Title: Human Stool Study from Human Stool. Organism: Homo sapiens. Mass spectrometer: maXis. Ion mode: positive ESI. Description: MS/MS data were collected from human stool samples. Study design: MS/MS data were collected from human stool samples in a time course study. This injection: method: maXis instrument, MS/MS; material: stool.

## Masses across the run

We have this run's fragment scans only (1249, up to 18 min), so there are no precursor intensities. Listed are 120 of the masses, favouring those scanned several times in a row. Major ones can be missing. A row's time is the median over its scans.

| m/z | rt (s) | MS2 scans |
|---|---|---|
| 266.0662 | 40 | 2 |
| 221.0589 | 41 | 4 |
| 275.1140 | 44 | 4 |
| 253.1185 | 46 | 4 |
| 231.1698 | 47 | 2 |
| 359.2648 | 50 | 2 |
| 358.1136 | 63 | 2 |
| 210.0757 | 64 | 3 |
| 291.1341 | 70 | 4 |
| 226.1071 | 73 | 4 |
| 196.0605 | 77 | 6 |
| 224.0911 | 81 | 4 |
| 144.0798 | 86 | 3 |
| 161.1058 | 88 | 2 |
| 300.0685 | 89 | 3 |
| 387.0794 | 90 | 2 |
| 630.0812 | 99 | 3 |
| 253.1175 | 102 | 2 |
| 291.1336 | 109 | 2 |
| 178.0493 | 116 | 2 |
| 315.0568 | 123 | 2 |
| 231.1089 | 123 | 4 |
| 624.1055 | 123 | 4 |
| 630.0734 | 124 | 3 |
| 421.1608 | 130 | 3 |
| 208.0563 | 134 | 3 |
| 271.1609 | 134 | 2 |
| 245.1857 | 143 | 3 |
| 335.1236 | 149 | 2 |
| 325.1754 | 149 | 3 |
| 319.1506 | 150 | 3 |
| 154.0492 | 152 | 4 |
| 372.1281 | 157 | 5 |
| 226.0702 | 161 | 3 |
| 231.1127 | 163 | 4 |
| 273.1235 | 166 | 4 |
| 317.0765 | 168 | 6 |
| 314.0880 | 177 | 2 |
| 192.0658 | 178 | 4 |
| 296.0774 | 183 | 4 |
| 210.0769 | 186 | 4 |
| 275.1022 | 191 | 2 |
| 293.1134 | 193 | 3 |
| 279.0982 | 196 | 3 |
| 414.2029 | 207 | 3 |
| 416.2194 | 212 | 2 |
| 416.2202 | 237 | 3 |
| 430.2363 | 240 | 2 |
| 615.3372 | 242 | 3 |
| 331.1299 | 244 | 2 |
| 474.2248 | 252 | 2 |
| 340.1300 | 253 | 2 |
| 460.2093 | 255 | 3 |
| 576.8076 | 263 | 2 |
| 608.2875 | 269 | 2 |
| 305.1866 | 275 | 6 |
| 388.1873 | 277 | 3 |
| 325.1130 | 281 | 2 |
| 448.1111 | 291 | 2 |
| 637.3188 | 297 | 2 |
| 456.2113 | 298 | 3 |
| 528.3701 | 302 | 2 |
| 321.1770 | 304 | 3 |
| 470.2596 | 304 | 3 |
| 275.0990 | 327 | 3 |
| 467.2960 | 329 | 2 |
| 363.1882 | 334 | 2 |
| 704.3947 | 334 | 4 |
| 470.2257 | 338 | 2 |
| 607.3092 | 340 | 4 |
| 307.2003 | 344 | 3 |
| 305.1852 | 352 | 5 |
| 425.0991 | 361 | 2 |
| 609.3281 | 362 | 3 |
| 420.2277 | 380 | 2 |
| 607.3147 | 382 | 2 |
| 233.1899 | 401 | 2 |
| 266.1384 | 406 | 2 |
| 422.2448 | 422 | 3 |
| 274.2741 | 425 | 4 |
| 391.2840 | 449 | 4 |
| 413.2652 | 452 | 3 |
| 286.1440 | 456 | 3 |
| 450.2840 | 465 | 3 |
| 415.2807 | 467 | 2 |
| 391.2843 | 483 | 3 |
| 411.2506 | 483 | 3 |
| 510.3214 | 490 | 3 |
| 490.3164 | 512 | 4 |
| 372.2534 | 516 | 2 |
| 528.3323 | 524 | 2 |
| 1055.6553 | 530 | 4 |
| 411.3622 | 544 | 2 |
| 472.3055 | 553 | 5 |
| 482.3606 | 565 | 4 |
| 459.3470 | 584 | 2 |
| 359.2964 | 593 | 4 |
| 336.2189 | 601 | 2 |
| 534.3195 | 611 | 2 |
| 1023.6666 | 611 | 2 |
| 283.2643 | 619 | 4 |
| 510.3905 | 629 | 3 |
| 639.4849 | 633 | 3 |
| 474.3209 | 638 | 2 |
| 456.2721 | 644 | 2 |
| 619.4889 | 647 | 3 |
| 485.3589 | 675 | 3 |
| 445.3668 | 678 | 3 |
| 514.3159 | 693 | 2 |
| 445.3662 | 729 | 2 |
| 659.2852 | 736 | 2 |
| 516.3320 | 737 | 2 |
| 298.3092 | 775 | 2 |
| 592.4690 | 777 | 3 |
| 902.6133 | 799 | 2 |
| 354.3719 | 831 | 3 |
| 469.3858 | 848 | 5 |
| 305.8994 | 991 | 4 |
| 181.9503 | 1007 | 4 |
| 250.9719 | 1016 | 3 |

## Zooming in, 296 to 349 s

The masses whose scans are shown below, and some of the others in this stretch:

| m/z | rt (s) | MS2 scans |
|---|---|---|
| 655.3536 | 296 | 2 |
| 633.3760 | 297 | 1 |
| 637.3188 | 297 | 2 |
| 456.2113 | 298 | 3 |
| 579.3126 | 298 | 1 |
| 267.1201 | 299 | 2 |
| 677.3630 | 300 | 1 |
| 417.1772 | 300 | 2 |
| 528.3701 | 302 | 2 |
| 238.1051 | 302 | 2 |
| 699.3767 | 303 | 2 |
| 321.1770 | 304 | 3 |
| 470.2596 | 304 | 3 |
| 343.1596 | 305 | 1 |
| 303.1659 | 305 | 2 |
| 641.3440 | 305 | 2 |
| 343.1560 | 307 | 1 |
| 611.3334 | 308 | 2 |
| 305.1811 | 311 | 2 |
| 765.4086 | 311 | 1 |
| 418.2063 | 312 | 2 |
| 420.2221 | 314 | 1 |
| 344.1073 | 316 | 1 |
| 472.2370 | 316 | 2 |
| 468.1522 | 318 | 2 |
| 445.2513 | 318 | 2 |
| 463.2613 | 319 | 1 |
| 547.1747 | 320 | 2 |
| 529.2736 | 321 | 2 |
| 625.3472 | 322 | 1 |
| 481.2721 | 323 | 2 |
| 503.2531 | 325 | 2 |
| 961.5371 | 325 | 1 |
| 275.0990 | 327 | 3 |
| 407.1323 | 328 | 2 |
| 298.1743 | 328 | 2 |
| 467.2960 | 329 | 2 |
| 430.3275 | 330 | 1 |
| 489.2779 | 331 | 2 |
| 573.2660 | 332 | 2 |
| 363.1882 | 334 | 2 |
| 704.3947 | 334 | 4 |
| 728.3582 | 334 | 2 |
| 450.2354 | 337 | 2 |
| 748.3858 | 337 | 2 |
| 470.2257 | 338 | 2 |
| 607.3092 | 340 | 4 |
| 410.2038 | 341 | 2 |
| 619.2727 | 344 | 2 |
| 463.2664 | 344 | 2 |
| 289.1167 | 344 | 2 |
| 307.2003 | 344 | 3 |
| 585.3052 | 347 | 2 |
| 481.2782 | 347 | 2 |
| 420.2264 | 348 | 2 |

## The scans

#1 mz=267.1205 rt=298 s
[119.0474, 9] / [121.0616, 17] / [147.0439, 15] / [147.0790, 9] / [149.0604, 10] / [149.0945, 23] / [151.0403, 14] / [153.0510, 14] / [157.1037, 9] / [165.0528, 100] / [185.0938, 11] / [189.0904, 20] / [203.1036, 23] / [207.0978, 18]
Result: Composition C14H19O5+; not identified further.

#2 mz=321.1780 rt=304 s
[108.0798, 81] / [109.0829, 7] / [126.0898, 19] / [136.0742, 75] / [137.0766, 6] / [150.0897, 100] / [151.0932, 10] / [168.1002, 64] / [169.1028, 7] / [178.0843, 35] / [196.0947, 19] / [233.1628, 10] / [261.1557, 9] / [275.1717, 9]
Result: Assigned ions: 150.0897 C9H12NO+, 108.0798 C7H10N+. Likely formula C17H24N2O4 ([M+H]+, ion C17H25N2O4+).

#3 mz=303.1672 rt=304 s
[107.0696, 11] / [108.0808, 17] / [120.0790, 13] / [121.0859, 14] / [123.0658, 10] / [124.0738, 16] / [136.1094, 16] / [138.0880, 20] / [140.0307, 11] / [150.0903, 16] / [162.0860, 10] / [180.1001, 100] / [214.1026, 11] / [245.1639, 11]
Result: Best ion formula, uncertain: C17H23N2O3+. A better scan would help confirm this.

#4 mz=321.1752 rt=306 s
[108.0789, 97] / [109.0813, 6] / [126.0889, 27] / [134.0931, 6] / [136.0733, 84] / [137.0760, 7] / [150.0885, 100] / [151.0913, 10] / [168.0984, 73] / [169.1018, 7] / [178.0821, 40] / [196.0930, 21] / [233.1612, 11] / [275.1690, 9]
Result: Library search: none. Candidate ion formulas, none certain: C12H25N4O6+, score 0.09.

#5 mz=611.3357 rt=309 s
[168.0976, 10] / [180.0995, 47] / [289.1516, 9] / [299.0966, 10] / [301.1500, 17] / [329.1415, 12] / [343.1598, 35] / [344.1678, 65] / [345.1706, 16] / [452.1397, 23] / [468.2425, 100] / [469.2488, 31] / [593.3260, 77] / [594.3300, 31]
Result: Likely formula C33H46N4O7 ([M+H]+, ion C33H47N4O7+).

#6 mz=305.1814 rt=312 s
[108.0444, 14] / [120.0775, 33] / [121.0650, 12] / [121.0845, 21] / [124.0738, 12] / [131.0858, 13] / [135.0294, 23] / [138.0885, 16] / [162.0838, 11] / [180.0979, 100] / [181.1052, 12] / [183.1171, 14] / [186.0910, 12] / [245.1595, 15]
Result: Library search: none. No formula scored well. Mass differences fit C2H4O2 to 245.1595. Small ions: 121.0845 C5H13O3+.

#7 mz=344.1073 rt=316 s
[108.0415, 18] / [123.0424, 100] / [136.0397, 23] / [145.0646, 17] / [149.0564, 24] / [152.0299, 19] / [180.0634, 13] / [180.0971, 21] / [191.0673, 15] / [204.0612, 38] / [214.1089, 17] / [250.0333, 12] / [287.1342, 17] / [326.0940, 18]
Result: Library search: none. Candidate ion formulas, none certain: C17H18N3O3S+, score 0.51; C13H18N3O8+, score 0.42. The first would be C17H17N3O3S as [M+H]+. Assuming C17H18N3O3S+: assigned ions: 326.0940 C17H16N3O2S+, 145.0646 C10H9O+, 136.0397 C7H6NO2+. Mass differences fit H2O to 326.0940.

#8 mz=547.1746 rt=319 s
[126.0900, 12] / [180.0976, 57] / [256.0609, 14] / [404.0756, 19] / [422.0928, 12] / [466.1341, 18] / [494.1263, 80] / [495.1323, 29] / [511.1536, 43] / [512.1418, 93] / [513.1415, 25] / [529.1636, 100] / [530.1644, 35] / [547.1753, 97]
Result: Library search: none. Candidate ion formulas, none certain: C22H31N2O14+, score 0.24; C26H31N2O9S+, score 0.19. Mass differences fit H2O to 529.1636, 2 H2O to 511.1536.

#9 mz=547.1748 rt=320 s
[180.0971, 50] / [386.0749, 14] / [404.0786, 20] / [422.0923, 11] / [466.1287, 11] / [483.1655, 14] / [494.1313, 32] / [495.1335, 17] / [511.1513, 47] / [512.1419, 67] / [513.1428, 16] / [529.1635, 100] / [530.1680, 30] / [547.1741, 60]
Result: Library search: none. Candidate ion formulas, none certain: C26H31N2O9S+, score 0.21. Mass differences fit H2O to 529.1635, 2 H2O to 511.1513.

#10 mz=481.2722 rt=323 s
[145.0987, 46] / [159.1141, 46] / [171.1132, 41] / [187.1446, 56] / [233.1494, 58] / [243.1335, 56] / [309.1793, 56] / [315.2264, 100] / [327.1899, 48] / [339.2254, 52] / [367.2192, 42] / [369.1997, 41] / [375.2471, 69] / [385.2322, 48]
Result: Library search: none. Candidate ion formulas, none certain: C25H41N2O5S+, score 0.09.

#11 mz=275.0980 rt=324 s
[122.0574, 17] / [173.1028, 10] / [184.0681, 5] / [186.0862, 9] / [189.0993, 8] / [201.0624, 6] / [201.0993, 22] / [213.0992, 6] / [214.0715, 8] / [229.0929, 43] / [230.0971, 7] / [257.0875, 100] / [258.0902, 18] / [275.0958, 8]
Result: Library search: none. Candidate ion formulas, none certain: C9H15N4O6+, score 0.32. Mass differences fit H2O to 257.0875, CH2O2 to 229.0929, C2H2O3 to 201.0993.

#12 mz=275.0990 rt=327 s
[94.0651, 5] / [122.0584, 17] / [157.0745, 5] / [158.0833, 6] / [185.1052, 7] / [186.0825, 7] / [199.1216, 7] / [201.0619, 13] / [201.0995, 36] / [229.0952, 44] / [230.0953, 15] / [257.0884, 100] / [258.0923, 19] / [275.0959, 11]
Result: Best ion formula, uncertain: C14H15N2O4+. A better scan would help confirm this.

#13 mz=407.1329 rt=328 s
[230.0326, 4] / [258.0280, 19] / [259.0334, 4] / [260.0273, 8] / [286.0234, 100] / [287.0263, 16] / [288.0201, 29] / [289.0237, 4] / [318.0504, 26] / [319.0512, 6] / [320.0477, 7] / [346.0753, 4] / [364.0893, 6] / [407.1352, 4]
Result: [M+H]+ of C20H23ClN2O5: Amlodipine metabolite M9, CCOC(=O)c1c(COCCN)nc(C)c(C(=O)OC)c1-c1ccccc1Cl. Much of the strong signal is not assigned to this ion.

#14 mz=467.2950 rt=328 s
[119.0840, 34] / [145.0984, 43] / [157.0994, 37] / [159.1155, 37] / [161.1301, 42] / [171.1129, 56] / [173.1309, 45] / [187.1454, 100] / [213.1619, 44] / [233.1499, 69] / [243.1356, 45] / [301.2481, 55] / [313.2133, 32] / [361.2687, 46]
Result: Fragment formulas: 301.2481 C21H33O+, 187.1454 C14H19+. Best ion formula, uncertain: C26H43O7+.

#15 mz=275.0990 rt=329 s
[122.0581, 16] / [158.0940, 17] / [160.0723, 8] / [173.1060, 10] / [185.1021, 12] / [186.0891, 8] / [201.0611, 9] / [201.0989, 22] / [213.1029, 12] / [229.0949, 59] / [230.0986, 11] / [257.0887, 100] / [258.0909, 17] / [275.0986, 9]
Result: Best ion formula, uncertain: C14H15N2O4+. A better scan would help confirm this.

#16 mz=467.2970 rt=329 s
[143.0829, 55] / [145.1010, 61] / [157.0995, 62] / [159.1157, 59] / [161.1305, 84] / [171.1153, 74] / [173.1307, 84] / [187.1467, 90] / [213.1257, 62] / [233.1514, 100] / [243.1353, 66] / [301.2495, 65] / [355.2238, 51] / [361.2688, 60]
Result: Best ion formula, uncertain: C26H43O7+.

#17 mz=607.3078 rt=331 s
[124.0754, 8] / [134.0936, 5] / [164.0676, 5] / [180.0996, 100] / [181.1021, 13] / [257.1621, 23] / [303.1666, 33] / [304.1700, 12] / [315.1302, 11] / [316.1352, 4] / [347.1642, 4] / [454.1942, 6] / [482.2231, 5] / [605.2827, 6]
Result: Fragments: 482.2231 C26H32N3O6+, 454.1942 C24H28N3O6+, 347.1642 C23H23O3+, 124.0754 C7H10NO+. Likely formula C33H42N4O7 ([M+H]+, ion C33H43N4O7+).

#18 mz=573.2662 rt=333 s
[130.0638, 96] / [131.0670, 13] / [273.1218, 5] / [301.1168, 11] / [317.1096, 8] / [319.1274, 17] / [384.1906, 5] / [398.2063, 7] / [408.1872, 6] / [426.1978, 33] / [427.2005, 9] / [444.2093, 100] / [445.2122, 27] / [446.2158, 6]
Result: Fragment formulas: 408.1872 C23H26N3O4+, 319.1274 C16H19N2O5+, 317.1096 C16H17N2O5+, 130.0638 C9H8N+. Best ion formula, uncertain: C32H37N4O6+.

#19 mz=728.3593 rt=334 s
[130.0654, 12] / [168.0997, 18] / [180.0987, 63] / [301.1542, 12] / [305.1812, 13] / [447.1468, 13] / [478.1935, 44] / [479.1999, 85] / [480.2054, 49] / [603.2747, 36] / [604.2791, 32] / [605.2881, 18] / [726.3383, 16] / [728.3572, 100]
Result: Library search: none. Candidate ion formulas, none certain: C46H50NO7+, score 0.11.

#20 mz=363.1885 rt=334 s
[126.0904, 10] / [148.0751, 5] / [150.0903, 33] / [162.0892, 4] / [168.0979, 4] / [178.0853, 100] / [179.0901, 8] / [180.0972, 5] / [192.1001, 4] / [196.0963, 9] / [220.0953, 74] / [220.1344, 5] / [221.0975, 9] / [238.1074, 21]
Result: Composition C19H27N2O5+; not identified further.

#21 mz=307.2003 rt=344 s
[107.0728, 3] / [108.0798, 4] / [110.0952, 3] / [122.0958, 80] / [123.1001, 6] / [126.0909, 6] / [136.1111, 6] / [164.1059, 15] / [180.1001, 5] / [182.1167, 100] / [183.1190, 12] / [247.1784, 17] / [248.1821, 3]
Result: Best ion formula, uncertain: C17H27N2O3+.

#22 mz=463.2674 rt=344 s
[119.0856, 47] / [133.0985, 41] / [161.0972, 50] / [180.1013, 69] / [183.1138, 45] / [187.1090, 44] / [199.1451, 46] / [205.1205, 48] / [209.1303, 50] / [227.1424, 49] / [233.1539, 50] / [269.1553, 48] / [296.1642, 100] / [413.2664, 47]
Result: Best ion formula, uncertain: C26H39O7+. A better scan would help confirm this.

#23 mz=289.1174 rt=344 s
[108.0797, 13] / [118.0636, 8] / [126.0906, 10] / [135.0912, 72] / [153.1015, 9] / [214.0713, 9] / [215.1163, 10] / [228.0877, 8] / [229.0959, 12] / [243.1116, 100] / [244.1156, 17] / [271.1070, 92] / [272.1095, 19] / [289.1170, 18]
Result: Fragments: 271.1070 C15H15N2O3+, 243.1116 C14H15N2O2+, 135.0912 C8H11N2+. Likely formula C15H16N2O4 ([M+H]+, ion C15H17N2O4+). Likely class: Organooxygen compounds.

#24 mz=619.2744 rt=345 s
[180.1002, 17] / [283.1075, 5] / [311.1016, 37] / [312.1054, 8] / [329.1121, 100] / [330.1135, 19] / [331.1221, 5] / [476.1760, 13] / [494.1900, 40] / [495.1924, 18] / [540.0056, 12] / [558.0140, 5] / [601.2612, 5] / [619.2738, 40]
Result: Assigned product ions: 601.2612 C33H37N4O7+, 476.1760 C26H26N3O6+, 311.1016 C17H15N2O4+, 180.1002 C10H14NO2+. Likely formula C33H38N4O8 ([M+H]+, ion C33H39N4O8+).

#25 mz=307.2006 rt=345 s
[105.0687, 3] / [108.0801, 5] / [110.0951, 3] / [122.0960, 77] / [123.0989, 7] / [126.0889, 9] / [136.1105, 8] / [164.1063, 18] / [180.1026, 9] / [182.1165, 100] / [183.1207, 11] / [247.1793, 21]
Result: Best ion formula, uncertain: C17H27N2O3+.

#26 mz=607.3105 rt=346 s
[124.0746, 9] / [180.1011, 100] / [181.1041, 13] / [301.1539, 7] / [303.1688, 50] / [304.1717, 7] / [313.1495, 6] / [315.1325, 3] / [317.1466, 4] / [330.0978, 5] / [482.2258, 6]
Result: Likely formula C33H42N4O7 ([M+H]+, ion C33H43N4O7+).

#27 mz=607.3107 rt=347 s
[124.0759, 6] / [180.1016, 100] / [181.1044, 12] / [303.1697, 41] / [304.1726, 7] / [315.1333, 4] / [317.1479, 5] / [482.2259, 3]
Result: Likely formula C33H42N4O7 ([M+H]+, ion C33H43N4O7+).

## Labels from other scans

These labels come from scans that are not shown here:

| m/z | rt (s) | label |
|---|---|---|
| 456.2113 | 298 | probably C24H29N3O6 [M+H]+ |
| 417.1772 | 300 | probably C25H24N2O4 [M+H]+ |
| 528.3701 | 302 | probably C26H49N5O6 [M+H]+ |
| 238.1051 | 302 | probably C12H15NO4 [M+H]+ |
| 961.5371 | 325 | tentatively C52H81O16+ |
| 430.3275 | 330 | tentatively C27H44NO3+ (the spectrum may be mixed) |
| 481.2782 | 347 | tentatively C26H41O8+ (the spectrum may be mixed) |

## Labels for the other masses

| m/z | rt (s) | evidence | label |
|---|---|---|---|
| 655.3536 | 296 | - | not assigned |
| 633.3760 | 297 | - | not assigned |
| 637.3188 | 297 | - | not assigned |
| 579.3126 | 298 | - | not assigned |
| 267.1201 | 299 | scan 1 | C14H19O5+ |
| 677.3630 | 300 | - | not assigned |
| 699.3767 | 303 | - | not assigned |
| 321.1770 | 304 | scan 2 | probably C17H24N2O4 [M+H]+ |
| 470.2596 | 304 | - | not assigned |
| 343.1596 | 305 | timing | probably [M+Na]+ of the molecule that gives 321.1770 (C17H24N2O4) |
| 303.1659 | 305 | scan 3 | tentatively C17H23N2O3+ |
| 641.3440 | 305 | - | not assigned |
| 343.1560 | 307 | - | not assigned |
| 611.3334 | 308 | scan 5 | probably C33H46N4O7 [M+H]+ |
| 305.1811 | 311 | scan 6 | not assigned |
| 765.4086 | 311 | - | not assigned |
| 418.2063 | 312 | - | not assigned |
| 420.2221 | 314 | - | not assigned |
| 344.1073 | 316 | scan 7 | not assigned |
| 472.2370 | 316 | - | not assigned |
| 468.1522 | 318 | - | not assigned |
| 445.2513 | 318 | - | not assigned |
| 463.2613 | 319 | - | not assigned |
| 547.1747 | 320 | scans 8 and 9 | not assigned |
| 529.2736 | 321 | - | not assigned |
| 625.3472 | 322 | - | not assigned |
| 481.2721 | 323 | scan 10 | not assigned |
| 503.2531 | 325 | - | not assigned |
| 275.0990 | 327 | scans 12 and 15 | tentatively C14H15N2O4+ |
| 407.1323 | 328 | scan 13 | likely Amlodipine metabolite M9, C20H23ClN2O5 [M+H]+ (the spectrum may be mixed) |
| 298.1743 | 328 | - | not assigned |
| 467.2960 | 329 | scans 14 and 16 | tentatively C26H43O7+ |
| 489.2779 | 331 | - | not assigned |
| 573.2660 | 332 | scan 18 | tentatively C32H37N4O6+ |
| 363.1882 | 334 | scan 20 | C19H27N2O5+ |
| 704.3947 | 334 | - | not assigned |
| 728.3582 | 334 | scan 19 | not assigned |
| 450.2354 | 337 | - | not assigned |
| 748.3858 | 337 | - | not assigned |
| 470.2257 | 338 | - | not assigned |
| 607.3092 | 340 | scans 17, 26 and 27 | probably C33H42N4O7 [M+H]+ |
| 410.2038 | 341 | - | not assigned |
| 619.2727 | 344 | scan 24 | probably C33H38N4O8 [M+H]+ |
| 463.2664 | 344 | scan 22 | tentatively C26H39O7+ |
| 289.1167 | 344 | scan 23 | probably C15H16N2O4 [M+H]+ |
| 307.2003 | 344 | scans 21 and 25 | tentatively C17H27N2O3+ |
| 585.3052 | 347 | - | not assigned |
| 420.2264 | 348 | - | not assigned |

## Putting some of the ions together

- At 304 s, 2 masses probably come from one molecule, C17H24N2O4: 321.1770 [M+H]+ and 343.1596 [M+Na]+.